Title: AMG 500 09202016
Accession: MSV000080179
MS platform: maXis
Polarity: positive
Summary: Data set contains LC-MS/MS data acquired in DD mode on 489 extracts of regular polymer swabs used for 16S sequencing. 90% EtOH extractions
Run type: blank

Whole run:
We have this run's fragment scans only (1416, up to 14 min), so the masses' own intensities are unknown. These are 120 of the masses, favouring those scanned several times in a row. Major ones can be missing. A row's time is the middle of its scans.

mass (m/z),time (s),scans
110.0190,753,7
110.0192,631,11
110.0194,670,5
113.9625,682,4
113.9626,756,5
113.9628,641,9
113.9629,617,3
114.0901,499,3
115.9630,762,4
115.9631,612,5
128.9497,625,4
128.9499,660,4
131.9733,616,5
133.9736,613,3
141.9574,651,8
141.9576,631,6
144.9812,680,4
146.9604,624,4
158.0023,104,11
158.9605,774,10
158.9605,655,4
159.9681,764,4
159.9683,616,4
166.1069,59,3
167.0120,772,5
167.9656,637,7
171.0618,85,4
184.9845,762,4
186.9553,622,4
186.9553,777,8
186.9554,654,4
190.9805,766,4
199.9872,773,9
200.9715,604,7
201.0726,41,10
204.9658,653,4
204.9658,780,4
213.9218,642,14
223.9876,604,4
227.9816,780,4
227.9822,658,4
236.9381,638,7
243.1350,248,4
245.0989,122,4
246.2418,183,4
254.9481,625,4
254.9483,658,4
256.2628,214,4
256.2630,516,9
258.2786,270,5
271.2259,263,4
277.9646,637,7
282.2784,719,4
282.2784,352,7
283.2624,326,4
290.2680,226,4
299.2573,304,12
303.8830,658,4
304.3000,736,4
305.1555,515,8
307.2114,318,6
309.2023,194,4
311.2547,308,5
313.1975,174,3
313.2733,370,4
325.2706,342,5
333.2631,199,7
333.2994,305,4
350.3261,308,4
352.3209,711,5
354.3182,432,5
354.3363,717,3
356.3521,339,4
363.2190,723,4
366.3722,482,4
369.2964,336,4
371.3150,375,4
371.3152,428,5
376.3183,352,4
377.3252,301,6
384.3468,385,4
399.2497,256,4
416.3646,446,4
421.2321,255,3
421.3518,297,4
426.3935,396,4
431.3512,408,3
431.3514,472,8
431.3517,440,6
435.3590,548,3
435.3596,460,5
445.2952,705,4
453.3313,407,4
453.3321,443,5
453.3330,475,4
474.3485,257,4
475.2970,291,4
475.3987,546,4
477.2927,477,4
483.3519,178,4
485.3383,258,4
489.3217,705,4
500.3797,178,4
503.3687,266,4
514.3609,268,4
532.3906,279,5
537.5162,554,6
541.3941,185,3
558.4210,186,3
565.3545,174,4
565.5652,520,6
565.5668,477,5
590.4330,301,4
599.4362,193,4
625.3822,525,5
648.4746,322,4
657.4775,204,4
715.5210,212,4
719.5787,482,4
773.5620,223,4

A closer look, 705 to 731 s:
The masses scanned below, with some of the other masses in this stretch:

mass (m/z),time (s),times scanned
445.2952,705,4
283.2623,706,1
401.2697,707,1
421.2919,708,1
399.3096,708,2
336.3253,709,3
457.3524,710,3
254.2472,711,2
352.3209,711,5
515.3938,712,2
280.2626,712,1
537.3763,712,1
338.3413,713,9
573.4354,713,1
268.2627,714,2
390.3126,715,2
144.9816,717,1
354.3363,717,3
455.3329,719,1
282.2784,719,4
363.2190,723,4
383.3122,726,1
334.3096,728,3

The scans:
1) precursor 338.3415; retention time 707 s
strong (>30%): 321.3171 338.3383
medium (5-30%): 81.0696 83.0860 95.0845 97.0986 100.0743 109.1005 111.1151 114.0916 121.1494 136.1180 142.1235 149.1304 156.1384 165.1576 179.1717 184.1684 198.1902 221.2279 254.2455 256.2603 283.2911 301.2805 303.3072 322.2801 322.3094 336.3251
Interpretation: Fragments with one fitting formula: 156.1384 C9H18NO+, 142.1235 C8H16NO+, 114.0916 C6H12NO+, 109.1005 C8H13+, 83.0860 C6H11+, 81.0696 C6H9+.

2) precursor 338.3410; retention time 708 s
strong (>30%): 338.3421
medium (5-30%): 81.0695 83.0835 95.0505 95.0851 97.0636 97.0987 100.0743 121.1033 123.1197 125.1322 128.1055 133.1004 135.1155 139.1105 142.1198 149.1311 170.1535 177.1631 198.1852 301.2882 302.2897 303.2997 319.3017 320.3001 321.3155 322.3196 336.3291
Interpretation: Ion formula C22H44NO+; adduct and structure open. This scan alone may not settle the call.

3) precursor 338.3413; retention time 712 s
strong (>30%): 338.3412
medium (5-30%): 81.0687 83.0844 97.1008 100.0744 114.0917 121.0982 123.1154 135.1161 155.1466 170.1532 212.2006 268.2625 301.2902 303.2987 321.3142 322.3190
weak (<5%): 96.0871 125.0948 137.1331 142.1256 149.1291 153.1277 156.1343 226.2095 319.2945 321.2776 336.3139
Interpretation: Probably FA 22:1 amide, C22H43NO, as [M+H]+.

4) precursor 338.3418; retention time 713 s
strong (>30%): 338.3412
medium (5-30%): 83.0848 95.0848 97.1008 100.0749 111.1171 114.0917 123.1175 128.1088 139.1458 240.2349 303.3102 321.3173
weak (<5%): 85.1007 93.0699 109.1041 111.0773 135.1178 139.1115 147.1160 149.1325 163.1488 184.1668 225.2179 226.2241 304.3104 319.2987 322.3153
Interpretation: Probably FA 22:1 amide, C22H43NO, as [M+H]+.

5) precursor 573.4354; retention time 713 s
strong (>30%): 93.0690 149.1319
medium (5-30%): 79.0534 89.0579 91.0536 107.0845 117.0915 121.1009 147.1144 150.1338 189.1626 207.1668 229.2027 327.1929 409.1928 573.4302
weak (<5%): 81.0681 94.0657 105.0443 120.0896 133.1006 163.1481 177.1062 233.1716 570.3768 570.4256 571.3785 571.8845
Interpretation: Tentative composition C32H61O8+.
Peak formulas, by exact mass: 79.0534: C6H7+; 91.0536: C7H7+; 93.0690: C7H9+; 107.0845: C8H11+; 117.0915: C6H13O2+; 121.1009: C9H13+; 133.1006: C10H13+; 149.1319: C11H17+; 163.1481: C12H19+; 189.1626: C14H21+; 573.4302: precursor

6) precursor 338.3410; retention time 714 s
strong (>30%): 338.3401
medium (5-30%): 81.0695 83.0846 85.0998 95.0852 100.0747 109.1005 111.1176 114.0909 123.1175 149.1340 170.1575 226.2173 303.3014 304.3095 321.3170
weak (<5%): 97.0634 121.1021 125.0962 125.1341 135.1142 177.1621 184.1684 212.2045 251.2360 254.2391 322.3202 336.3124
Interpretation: Ion formula C22H44NO+; adduct and structure open.

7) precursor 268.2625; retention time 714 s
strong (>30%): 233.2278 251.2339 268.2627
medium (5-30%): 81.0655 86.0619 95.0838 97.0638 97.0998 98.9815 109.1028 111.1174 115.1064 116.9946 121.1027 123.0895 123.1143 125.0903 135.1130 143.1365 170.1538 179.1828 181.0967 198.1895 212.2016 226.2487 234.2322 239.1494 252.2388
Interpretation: Fragments with one fitting formula: 111.1174 C8H15+.

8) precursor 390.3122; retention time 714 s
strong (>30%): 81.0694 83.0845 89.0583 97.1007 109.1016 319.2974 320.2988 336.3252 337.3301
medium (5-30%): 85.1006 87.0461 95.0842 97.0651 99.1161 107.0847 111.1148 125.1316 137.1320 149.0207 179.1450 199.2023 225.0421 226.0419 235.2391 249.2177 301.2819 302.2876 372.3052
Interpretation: Fragments with one fitting formula: 137.1320 C10H17+, 125.1316 C9H17+, 109.1016 C8H13+, 107.0847 C8H11+, 99.1161 C7H15+, 97.1007 C7H13+, 97.0651 C6H9O+, 85.1006 C6H13+, 83.0845 C6H11+, 81.0694 C6H9+.

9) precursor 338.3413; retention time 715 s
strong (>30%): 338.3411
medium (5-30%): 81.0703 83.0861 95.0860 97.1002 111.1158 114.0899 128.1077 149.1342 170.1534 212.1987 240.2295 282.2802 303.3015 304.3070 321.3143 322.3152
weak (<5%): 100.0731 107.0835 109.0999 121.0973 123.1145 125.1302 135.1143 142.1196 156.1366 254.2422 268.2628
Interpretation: Ion formula C22H44NO+; adduct and structure open. Likely class: Fatty Acyls.
Peak formulas, by exact mass: 81.0703: C6H9+; 83.0861: C6H11+; 95.0860: C7H11+; 97.1002: C7H13+; 111.1158: C8H15+; 128.1077: C7H14NO+; 170.1534: C10H20NO+ (C12H24 lost); 268.2628: C17H34NO+ (C5H10 lost); 282.2802: C18H36NO+ (C4H8 lost); 321.3143: C22H41O+ (NH3 lost); 338.3411: precursor

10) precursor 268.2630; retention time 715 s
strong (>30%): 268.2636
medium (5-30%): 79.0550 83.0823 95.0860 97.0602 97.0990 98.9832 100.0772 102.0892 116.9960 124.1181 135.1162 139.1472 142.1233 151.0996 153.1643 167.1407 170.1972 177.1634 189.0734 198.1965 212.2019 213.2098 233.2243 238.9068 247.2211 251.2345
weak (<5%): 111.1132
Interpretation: Tentative composition C17H34NO+.

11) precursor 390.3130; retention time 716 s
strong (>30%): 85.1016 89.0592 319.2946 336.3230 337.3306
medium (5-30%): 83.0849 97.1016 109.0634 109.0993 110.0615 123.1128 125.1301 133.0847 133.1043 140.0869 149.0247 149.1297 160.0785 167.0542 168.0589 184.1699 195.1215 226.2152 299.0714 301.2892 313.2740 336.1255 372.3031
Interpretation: Losses from the precursor: H2O to 372.3031. Fragments with one fitting formula: 97.1016 C7H13+, 89.0592 C4H9O2+, 85.1016 C6H13+, 83.0849 C6H11+.

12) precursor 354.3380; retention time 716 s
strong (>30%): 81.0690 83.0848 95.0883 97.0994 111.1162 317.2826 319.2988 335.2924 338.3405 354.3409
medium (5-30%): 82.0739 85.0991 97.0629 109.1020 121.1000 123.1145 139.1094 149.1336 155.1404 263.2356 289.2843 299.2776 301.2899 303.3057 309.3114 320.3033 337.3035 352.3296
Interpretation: Tentative composition C22H44NO2+. Much of the strong signal is not assigned to this ion.

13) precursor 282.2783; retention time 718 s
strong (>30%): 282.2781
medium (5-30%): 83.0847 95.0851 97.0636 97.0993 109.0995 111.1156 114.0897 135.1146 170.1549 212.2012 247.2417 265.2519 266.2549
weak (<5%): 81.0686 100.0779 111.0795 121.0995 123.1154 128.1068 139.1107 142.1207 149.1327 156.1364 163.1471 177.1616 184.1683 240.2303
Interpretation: Ion formula C18H36NO+; adduct and structure open. Likely class: Fatty Acyls.
Peak formulas, by exact mass: 83.0847: C6H11+ (C12H25NO lost); 95.0851: C7H11+ (C11H25NO lost); 97.0636: C6H9O+ (C12H27N lost); 111.0795: C7H11O+ (C11H25N lost); 111.1156: C8H15+ (C10H21NO lost); 128.1068: C7H14NO+ (C11H22 lost); 139.1107: C9H15O+ (C9H21N lost); 149.1327: C11H17+; 184.1683: C11H22NO+ (C7H14 lost); 212.2012: C13H26NO+ (C5H10 lost); 240.2303: C15H30NO+ (C3H6 lost); 247.2417: C18H31+ (H2O + NH3 lost); 265.2519: C18H33O+ (NH3 lost); 282.2781: precursor

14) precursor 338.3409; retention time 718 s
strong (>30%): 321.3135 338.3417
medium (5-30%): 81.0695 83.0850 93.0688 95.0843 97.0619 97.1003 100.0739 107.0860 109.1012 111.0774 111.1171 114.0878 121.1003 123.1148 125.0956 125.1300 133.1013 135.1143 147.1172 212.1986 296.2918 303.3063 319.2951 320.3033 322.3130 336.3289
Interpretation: Ion formula C22H44NO+; adduct and structure open.

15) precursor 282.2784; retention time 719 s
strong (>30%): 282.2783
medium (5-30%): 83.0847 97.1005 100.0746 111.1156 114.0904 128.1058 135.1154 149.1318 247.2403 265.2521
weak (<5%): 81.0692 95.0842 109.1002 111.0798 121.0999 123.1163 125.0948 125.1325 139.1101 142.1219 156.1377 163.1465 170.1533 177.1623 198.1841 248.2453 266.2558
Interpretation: Tentatively the lipid FA 18:1 amide (C18H35NO, [M+H]+).
Peak formulas, by exact mass: 81.0692: C6H9+; 83.0847: C6H11+ (C12H25NO lost); 97.1005: C7H13+ (C11H23NO lost); 100.0746: C5H10NO+ (C13H26 lost); 109.1002: C8H13+ (C10H23NO lost); 111.0798: C7H11O+ (C11H25N lost); 111.1156: C8H15+ (C10H21NO lost); 114.0904: C6H12NO+ (C12H24 lost); 121.0999: C9H13+; 123.1163: C9H15+ (C9H21NO lost); 125.1325: C9H17+ (C9H19NO lost); 128.1058: C7H14NO+ (C11H22 lost); 142.1219: C8H16NO+ (C10H20 lost); 149.1318: C11H17+; 156.1377: C9H18NO+ (C9H18 lost); 170.1533: C10H20NO+ (C8H16 lost); 198.1841: C12H24NO+ (C6H12 lost); 247.2403: C18H31+ (H2O + NH3 lost); 265.2521: C18H33O+ (NH3 lost); 282.2783: precursor

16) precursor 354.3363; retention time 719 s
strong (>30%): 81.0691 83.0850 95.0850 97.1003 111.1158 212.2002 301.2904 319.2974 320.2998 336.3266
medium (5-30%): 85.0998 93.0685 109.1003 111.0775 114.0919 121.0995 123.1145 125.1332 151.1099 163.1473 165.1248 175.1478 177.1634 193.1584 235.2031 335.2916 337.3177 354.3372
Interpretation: Likely formula C22H43NO2 ([M+H]+, ion C22H44NO2+).
Peak formulas, by exact mass: 81.0691: C6H9+; 83.0850: C6H11+; 95.0850: C7H11+; 97.1003: C7H13+; 109.1003: C8H13+; 111.1158: C8H15+; 114.0919: C6H12NO+; 125.1332: C9H17+; 163.1473: C12H19+; 175.1478: C13H19+; 177.1634: C13H21+; 193.1584: C13H21O+; 212.2002: C13H26NO+ (C9H18O lost); 301.2904: C22H37+ (2 H2O + NH3 lost); 319.2974: C22H39O+ (H2O + NH3 lost); 336.3266: C22H42NO+ (H2O lost); 354.3372: precursor

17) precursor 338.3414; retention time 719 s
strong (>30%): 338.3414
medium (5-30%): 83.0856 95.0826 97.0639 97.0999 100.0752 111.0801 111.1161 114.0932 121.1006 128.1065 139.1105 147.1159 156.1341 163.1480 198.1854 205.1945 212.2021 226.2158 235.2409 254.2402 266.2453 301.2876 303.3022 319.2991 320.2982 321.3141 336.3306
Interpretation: Probably FA 22:1 amide, C22H43NO, as [M+H]+.

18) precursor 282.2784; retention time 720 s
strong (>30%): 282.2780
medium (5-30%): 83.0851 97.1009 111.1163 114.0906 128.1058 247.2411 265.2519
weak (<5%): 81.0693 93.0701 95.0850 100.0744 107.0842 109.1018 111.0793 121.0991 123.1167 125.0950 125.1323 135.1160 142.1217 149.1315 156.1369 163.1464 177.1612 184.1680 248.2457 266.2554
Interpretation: Tentatively the lipid FA 18:1 amide (C18H35NO, [M+H]+).
Peak formulas, by exact mass: 81.0693: C6H9+; 83.0851: C6H11+ (C12H25NO lost); 93.0701: C7H9+; 95.0850: C7H11+ (C11H25NO lost); 97.1009: C7H13+ (C11H23NO lost); 109.1018: C8H13+ (C10H23NO lost); 111.0793: C7H11O+ (C11H25N lost); 111.1163: C8H15+ (C10H21NO lost); 114.0906: C6H12NO+ (C12H24 lost); 123.1167: C9H15+ (C9H21NO lost); 125.0950: C8H13O+ (C10H23N lost); 125.1323: C9H17+ (C9H19NO lost); 128.1058: C7H14NO+ (C11H22 lost); 135.1160: C10H15+; 142.1217: C8H16NO+ (C10H20 lost); 149.1315: C11H17+; 247.2411: C18H31+ (H2O + NH3 lost); 265.2519: C18H33O+ (NH3 lost); 282.2780: precursor

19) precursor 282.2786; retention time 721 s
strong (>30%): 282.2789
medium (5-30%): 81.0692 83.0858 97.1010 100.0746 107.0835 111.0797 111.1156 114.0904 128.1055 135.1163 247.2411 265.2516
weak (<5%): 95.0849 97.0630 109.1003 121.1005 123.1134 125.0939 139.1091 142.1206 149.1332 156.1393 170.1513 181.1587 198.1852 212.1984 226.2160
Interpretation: Tentatively the lipid FA 18:1 amide (C18H35NO, [M+H]+).
Peak formulas, by exact mass: 81.0692: C6H9+; 83.0858: C6H11+ (C12H25NO lost); 95.0849: C7H11+ (C11H25NO lost); 97.1010: C7H13+ (C11H23NO lost); 100.0746: C5H10NO+ (C13H26 lost); 109.1003: C8H13+ (C10H23NO lost); 111.0797: C7H11O+ (C11H25N lost); 111.1156: C8H15+ (C10H21NO lost); 114.0904: C6H12NO+ (C12H24 lost); 121.1005: C9H13+; 135.1163: C10H15+; 149.1332: C11H17+; 181.1587: C12H21O+ (C6H15N lost); 198.1852: C12H24NO+ (C6H12 lost); 226.2160: C14H28NO+ (C4H8 lost); 247.2411: C18H31+ (H2O + NH3 lost); 265.2516: C18H33O+ (NH3 lost); 282.2789: precursor

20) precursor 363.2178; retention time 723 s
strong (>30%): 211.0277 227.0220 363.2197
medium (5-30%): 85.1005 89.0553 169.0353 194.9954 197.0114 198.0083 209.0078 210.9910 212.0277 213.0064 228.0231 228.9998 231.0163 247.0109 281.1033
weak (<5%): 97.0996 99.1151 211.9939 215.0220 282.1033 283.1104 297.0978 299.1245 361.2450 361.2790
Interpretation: Fragments with one fitting formula: 85.1005 C6H13+.

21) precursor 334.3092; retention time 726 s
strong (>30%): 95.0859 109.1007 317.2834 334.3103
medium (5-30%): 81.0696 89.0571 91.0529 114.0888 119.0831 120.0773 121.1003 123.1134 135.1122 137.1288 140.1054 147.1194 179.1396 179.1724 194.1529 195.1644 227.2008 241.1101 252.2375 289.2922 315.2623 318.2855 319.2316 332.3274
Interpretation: Tentative composition C22H40NO+.
Peak formulas, by exact mass: 81.0696: C6H9+; 95.0859: C7H11+; 109.1007: C8H13+; 121.1003: C9H13+; 194.1529: C12H20NO+ (C10H20 lost); 317.2834: C22H37O+ (NH3 lost); 334.3103: precursor

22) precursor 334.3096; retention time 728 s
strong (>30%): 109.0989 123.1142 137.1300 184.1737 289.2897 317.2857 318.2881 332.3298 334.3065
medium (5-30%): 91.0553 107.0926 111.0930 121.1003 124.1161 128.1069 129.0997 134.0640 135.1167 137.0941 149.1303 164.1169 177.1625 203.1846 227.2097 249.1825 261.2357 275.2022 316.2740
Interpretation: Fragments with one fitting formula: 135.1167 C10H15+, 121.1003 C9H13+.

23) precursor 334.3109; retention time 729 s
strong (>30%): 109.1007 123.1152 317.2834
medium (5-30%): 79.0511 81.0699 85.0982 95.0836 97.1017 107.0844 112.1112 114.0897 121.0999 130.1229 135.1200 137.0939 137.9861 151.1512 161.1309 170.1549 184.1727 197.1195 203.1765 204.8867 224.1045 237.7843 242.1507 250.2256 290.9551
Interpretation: Ion formula C22H40NO+; adduct and structure open.

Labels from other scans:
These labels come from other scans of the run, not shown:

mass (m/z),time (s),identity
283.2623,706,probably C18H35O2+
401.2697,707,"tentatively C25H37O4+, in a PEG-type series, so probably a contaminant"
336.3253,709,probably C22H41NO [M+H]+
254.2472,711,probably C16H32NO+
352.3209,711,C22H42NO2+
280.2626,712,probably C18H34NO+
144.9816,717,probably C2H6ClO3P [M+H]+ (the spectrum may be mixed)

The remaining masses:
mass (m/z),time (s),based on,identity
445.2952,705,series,"probably a PEG-type polymer or detergent, one of a series with steps of C2H4O"
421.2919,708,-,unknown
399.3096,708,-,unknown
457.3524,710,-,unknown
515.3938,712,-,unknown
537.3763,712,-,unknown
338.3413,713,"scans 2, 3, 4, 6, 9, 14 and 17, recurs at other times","likely FA 22:1 amide, C22H43NO [M+H]+, usually a lab contaminant (perhaps background, or a peak's tail)"
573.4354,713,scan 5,tentatively C32H61O8+
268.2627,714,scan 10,tentatively C17H34NO+
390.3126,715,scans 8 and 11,unknown
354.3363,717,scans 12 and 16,probably C22H43NO2 [M+H]+
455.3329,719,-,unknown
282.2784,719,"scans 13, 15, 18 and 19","tentatively FA 18:1 amide, C18H35NO [M+H]+, usually a lab contaminant"
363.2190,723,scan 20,unknown
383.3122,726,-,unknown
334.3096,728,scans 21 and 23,tentatively C22H40NO+